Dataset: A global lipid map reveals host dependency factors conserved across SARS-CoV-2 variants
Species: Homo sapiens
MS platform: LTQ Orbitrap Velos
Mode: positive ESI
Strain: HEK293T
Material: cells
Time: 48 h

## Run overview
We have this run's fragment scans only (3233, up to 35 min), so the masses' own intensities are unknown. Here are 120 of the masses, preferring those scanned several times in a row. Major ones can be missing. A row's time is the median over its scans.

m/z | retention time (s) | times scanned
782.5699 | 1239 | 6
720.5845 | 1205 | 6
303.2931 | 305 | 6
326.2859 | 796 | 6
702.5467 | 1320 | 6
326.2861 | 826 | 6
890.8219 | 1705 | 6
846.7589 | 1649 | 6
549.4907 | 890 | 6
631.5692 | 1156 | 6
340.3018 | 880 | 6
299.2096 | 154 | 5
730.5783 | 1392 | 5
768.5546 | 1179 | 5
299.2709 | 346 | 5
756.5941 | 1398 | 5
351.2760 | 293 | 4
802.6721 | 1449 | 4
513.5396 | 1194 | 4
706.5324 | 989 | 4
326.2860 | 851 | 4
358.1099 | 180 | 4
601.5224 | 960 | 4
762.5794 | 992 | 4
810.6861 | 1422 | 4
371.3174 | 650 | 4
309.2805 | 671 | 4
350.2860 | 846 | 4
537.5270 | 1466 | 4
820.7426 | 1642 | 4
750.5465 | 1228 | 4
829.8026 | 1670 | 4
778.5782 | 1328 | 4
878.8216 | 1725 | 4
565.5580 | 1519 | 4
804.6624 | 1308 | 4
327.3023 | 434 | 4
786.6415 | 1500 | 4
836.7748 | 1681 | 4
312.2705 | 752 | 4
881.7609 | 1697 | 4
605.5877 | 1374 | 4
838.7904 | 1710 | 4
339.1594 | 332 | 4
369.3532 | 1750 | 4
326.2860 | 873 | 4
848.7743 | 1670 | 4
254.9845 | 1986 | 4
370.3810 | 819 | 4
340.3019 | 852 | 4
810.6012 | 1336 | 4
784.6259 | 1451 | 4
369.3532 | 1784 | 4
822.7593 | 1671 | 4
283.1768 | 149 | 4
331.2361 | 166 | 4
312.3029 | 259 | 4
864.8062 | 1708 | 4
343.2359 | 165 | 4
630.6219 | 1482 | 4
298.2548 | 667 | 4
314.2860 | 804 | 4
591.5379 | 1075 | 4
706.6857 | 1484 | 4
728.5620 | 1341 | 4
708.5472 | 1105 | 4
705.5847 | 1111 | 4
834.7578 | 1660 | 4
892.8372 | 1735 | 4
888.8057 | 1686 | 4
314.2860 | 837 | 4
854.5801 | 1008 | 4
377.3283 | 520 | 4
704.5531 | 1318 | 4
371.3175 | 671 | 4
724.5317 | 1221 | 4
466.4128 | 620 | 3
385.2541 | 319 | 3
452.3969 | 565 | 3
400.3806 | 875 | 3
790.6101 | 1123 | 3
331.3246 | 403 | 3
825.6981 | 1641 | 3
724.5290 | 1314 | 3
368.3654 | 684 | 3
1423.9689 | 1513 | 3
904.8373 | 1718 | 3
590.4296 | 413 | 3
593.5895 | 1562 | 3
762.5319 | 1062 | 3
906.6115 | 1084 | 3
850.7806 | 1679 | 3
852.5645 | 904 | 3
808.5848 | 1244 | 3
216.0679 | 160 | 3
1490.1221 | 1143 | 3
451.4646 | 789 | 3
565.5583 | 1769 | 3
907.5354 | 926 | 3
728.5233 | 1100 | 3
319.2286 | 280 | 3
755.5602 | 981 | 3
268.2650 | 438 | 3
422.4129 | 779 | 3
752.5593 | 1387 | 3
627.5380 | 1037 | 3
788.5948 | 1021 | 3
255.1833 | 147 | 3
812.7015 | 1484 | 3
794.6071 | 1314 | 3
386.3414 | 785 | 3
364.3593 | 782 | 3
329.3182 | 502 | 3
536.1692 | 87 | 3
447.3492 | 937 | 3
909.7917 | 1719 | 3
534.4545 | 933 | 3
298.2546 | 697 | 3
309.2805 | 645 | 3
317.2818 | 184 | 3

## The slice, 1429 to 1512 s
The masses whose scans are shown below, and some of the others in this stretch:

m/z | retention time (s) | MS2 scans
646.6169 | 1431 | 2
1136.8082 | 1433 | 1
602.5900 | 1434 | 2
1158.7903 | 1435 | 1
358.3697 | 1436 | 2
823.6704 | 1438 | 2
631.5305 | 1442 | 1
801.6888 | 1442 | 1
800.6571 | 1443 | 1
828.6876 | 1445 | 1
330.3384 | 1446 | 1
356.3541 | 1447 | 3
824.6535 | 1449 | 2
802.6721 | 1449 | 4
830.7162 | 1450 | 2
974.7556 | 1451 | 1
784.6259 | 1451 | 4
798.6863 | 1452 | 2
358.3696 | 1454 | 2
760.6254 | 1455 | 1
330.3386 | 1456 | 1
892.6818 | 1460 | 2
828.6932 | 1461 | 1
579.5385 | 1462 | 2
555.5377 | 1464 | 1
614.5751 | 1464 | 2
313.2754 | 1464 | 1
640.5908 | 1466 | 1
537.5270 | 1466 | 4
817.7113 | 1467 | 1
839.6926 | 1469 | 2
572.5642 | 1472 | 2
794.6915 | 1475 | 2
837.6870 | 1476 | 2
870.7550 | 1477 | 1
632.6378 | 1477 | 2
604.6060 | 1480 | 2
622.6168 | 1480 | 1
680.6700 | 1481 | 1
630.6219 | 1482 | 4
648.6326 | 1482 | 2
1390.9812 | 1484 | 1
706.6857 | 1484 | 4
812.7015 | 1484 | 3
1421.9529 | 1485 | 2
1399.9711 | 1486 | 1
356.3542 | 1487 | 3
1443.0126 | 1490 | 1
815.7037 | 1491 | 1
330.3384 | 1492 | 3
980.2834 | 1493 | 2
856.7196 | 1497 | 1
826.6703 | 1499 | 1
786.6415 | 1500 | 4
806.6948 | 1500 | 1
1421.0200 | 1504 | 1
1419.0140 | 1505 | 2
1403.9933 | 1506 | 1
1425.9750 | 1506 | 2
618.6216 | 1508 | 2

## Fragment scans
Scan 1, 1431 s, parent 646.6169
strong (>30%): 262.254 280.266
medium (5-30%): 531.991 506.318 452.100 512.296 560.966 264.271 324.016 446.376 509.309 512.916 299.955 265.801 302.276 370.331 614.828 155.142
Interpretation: Likely formula C42H79NO3 ([M+H]+, ion C42H80NO3+).

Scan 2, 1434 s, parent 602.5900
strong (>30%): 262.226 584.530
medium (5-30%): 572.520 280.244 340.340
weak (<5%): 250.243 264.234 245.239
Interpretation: Composition C40H76NO2+; not identified further. A better scan would help confirm this. Much of the strong signal is not assigned to this ion.

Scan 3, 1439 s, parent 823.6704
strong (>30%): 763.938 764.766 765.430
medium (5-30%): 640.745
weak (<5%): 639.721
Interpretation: Composition C46H93N2NaO6P+; not identified further. A better scan would help confirm this. Much of the strong signal is not assigned to this ion.

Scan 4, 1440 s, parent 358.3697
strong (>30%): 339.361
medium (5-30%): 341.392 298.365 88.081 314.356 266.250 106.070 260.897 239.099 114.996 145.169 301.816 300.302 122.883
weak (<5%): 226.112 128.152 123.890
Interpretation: Best ion formula, uncertain: C22H48NO2+. A better scan would help confirm this.

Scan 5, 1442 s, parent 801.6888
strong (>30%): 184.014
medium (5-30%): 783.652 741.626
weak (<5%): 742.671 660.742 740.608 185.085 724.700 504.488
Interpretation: Likely formula C46H93N2O6P ([M+H]+, ion C46H94N2O6P+). Confidence 0.86. Likely class: Sphingolipids. A better scan would help confirm this.

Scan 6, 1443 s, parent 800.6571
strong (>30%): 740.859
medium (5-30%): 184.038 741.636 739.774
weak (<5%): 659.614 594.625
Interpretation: Best ion formula, uncertain: C46H91NO7P+. A better scan would help confirm this. Much of the strong signal is not assigned to this ion.

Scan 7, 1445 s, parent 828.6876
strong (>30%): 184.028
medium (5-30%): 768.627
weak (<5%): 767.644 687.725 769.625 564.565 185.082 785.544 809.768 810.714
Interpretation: Best ion formula, uncertain: C48H95NO7P+. A better scan would help confirm this.

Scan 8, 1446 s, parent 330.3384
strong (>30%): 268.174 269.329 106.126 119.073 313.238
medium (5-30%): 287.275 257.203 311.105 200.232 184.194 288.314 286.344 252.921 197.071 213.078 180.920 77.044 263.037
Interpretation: Best ion formula, uncertain: C20H44NO2+. Much of the strong signal is not assigned to this ion.

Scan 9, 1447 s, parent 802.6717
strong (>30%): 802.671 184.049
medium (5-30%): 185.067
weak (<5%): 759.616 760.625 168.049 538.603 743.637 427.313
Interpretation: Best ion formula, uncertain: C46H93NO7P+. A better scan would help confirm this.

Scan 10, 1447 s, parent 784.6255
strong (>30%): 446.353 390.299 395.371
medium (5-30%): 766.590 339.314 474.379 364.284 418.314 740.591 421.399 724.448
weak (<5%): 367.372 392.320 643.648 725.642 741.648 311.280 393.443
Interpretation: Best ion formula, uncertain: C45H87NO7P+. Confidence 0.77. Likely class: Glycerophospholipids. A better scan would help confirm this.

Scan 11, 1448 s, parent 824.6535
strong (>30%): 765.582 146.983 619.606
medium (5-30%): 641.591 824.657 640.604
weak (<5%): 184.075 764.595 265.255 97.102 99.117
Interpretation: Neutral losses: C3H9N to 765.582. Assigned product ions: 765.582 C43H83NaO7P+, 619.606 C41H79O3+, 146.983 C2H5NaO4P+. Best ion formula, uncertain: C46H92NNaO7P+. Confidence 0.64. Likely class: Glycerophospholipids.

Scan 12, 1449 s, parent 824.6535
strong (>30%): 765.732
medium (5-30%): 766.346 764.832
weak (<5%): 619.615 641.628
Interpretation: Composition C46H92NNaO7P+; not identified further. This ion alone may not settle the call. Much of the strong signal is not assigned to this ion.

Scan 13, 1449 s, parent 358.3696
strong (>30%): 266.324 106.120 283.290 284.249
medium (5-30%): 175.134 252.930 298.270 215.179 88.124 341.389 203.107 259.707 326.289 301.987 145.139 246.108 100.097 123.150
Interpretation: Best ion formula, uncertain: C22H48NO2+. Much of the strong signal is not assigned to this ion.

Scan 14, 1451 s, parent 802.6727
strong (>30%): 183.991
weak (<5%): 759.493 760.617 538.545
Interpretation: Best ion formula, uncertain: C46H93NO7P+. A better scan would help confirm this.

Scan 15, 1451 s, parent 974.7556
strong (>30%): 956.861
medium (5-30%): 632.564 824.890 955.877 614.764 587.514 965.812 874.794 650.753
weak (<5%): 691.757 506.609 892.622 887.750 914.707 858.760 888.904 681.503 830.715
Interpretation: Best ion formula, uncertain: C54H104NO13+. A better scan would help confirm this. Much of the strong signal is not assigned to this ion.

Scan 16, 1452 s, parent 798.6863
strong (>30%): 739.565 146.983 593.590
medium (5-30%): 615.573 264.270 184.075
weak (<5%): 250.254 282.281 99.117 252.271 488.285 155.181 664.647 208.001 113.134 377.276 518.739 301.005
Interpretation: Best ion formula, uncertain: C47H92NO8+. A better scan would help confirm this.

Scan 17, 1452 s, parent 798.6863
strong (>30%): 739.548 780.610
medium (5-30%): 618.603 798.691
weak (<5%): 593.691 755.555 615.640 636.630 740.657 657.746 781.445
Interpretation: Best ion formula, uncertain: C47H92NO8+. A better scan would help confirm this. Much of the strong signal is not assigned to this ion.

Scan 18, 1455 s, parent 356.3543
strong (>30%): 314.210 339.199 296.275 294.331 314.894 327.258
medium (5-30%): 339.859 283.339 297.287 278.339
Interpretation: Composition C22H46NO2+; not identified further.

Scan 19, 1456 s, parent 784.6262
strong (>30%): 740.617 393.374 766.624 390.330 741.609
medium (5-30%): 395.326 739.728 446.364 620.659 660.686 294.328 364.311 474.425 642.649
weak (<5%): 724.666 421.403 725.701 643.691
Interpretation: Best ion formula, uncertain: C45H87NO7P+.

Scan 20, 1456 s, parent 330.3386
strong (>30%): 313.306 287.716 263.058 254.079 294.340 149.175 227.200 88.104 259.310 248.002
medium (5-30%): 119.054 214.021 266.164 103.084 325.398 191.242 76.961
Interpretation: Best ion formula, uncertain: C20H44NO2+. Much of the strong signal is not assigned to this ion.

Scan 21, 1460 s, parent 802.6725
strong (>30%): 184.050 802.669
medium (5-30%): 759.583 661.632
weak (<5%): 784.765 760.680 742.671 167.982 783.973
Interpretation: Best ion formula, uncertain: C46H93NO7P+. A better scan would help confirm this. Confidence 0.76.

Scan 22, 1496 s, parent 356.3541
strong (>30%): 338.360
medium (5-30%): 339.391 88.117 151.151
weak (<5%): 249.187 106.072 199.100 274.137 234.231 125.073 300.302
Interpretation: Composition C22H46NO2+; not identified further. Much of the strong signal is not assigned to this ion.

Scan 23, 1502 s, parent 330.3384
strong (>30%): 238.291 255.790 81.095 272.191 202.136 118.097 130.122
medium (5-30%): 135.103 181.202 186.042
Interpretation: Best ion formula, uncertain: C20H44NO2+. Much of the strong signal is not assigned to this ion.

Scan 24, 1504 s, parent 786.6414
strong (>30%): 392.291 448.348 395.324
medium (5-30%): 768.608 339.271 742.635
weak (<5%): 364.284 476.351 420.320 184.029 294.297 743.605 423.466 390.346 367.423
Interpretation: Composition C45H89NO7P+; not identified further. A better scan would help confirm this.

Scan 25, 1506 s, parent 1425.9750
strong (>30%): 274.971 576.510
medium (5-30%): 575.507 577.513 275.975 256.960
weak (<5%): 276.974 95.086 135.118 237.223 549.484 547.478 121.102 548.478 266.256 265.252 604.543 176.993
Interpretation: Best ion formula, uncertain: C77H142NaO17P2+. The selected precursor is its M+2 isotope peak. Confidence 0.70.

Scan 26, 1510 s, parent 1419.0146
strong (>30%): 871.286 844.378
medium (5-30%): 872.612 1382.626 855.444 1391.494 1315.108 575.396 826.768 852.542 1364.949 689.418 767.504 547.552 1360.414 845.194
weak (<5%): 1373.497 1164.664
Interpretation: Best ion formula, uncertain: C77H146NO17P2+. A better scan would help confirm this. Much of the strong signal is not assigned to this ion.

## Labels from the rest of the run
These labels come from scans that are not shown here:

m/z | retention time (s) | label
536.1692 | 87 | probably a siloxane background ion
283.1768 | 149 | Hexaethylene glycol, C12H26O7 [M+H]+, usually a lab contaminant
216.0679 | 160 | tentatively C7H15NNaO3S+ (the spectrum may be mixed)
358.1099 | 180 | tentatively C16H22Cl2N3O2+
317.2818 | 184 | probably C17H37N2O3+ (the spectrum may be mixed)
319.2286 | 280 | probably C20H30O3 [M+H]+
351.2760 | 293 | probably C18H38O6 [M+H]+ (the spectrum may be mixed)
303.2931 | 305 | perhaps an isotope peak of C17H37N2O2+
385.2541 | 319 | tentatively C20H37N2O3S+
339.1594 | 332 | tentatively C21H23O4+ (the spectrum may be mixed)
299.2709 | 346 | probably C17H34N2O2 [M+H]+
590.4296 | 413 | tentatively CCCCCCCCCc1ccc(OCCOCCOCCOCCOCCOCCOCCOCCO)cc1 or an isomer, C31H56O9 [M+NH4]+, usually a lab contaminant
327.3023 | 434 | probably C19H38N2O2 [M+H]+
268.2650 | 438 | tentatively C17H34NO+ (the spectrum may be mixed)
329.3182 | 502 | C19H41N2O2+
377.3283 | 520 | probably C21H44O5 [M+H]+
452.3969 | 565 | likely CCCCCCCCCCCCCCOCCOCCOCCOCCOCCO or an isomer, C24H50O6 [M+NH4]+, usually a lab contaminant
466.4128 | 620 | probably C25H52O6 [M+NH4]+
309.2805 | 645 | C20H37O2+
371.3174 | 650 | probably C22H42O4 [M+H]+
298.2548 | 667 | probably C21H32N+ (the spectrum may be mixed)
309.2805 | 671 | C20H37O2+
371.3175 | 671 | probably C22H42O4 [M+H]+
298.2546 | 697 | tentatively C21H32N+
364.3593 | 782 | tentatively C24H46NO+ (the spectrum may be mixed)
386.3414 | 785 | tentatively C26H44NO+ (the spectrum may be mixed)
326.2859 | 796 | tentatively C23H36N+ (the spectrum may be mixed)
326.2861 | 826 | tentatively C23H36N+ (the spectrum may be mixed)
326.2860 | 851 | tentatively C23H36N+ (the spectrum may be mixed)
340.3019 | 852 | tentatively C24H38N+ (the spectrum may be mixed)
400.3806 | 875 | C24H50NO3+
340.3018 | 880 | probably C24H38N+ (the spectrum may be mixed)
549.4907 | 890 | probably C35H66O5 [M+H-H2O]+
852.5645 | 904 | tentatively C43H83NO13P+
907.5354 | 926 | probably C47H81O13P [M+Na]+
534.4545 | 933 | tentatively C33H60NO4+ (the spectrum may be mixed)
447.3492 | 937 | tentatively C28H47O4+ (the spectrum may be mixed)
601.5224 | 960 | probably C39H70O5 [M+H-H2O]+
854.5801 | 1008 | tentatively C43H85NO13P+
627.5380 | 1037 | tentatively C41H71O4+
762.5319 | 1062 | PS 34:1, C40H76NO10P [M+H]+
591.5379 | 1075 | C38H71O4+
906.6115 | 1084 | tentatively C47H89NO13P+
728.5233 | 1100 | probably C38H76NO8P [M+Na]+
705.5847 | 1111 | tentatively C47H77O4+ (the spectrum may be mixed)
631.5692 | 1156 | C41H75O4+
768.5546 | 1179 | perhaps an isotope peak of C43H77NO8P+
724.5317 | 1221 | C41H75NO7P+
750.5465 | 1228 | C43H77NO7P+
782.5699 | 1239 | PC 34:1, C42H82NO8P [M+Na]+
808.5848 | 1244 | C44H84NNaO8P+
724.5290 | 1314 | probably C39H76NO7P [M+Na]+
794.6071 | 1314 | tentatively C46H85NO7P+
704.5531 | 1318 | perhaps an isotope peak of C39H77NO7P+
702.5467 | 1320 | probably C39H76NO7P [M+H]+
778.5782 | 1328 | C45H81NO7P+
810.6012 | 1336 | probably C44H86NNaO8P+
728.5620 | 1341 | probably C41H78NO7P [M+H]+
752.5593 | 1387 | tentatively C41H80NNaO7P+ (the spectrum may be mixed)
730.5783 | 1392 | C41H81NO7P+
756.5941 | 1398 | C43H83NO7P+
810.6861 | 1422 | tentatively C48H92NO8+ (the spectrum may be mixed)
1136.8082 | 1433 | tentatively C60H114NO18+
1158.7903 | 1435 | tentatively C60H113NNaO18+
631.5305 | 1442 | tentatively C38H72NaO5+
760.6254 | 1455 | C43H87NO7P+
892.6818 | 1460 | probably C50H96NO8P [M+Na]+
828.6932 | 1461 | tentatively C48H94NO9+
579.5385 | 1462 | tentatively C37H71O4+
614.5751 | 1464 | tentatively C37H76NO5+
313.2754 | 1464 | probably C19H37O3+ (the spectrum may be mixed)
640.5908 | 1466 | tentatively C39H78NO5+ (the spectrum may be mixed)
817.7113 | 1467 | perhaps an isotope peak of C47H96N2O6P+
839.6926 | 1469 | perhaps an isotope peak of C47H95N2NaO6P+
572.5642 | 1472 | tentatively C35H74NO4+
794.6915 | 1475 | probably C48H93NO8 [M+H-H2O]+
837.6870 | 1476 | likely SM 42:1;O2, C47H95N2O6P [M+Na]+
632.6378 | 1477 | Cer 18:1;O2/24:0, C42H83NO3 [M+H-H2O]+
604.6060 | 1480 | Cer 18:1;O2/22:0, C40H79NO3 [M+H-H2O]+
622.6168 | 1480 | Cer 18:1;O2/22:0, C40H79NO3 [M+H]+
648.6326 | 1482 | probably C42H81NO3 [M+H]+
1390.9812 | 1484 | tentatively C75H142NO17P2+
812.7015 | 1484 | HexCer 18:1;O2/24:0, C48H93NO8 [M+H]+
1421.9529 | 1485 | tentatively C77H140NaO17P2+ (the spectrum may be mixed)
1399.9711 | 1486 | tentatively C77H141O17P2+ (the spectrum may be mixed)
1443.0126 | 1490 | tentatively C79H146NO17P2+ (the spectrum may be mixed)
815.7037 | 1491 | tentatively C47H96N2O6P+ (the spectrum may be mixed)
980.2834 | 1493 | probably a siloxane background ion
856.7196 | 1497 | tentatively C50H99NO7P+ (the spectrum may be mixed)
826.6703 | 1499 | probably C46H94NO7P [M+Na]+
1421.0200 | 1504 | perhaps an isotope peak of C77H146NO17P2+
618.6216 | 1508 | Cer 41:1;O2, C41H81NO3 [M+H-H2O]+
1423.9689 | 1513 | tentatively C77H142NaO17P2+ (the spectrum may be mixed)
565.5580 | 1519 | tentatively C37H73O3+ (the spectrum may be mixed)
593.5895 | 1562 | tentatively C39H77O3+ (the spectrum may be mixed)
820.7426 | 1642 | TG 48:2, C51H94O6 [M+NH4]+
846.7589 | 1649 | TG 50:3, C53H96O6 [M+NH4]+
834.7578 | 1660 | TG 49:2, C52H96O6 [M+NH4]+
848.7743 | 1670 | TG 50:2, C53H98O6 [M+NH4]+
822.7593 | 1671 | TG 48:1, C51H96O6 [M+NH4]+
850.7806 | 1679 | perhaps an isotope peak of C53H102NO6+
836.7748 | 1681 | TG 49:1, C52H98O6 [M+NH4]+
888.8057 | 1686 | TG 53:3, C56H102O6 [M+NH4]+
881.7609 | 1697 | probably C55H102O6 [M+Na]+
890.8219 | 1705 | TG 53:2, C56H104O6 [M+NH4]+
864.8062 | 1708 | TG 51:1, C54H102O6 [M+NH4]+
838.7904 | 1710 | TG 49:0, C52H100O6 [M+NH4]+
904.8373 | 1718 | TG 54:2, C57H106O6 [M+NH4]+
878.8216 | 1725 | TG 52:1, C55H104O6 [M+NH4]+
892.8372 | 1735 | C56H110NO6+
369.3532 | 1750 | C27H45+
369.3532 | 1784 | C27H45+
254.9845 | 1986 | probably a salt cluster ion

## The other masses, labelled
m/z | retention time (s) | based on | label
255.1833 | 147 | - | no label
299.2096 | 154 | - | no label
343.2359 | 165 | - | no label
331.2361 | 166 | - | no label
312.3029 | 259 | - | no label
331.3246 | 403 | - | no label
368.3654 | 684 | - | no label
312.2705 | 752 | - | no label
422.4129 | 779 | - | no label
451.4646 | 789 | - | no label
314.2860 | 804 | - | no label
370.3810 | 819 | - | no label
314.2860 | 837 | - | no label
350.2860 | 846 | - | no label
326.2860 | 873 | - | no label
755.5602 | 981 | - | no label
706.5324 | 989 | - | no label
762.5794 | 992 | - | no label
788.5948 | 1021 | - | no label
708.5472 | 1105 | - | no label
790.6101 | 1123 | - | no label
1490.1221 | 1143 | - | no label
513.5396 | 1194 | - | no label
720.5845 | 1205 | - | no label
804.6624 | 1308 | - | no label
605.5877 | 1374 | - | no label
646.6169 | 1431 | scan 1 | probably C42H79NO3 [M+H]+
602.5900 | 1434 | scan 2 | probably C40H76NO2+ (the spectrum may be mixed)
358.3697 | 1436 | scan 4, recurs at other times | tentatively C22H48NO2+ (perhaps background, or a peak's tail)
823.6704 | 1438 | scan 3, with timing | probably [M+Na]+ of the molecule that gives 801.6888 (C46H93N2O6P)
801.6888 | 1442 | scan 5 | probably C46H93N2O6P [M+H]+
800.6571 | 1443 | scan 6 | tentatively C46H91NO7P+ (the spectrum may be mixed)
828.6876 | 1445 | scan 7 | tentatively C48H95NO7P+
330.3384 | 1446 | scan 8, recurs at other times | tentatively C20H44NO2+ (the spectrum may be mixed) (perhaps background, or a peak's tail)
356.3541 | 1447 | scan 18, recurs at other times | probably C22H46NO2+ (perhaps background, or a peak's tail)
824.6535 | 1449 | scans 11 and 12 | tentatively C46H92NNaO7P+
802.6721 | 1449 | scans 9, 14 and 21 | tentatively C46H93NO7P+
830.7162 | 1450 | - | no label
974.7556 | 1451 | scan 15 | tentatively C54H104NO13+ (the spectrum may be mixed)
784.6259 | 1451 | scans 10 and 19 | tentatively C45H87NO7P+
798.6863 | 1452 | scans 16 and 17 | tentatively C47H92NO8+
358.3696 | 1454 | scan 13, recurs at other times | tentatively C22H48NO2+ (the spectrum may be mixed) (perhaps background, or a peak's tail)
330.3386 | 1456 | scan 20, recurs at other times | tentatively C20H44NO2+ (the spectrum may be mixed) (perhaps background, or a peak's tail)
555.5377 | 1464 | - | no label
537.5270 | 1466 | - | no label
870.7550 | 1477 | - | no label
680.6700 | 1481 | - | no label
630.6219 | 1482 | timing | probably [M+H-H2O]+ of the molecule that gives 648.6326 (C42H81NO3)
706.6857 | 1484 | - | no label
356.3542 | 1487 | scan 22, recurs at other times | probably C22H46NO2+ (the spectrum may be mixed) (perhaps background, or a peak's tail)
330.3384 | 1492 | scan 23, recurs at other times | tentatively C20H44NO2+ (the spectrum may be mixed) (perhaps background, or a peak's tail)
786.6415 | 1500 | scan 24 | probably C45H89NO7P+
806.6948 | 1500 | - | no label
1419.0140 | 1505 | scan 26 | tentatively C77H146NO17P2+ (the spectrum may be mixed)
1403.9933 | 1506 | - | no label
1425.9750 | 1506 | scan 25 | perhaps an isotope peak of C77H142NaO17P2+
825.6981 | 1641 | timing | probably [M+Na]+ of the molecule that gives 820.7426 (TG 48:2)
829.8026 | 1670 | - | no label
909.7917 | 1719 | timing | probably [M+Na]+ of the molecule that gives 904.8373 (TG 54:2)
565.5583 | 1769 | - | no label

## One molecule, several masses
- At 1442 s, 2 masses probably come from one molecule, C46H93N2O6P: 801.6888 [M+H]+ and 823.6704 [M+Na]+.
- At 1482 s, 2 masses probably come from one molecule, C42H81NO3: 648.6326 [M+H]+ and 630.6219 [M+H-H2O]+.
- At 1642 s, 2 masses probably come from one molecule, TG 48:2 (C51H94O6): 820.7426 [M+NH4]+ and 825.6981 [M+Na]+.
- At 1718 s, 2 masses probably come from one molecule, TG 54:2 (C57H106O6): 904.8373 [M+NH4]+ and 909.7917 [M+Na]+.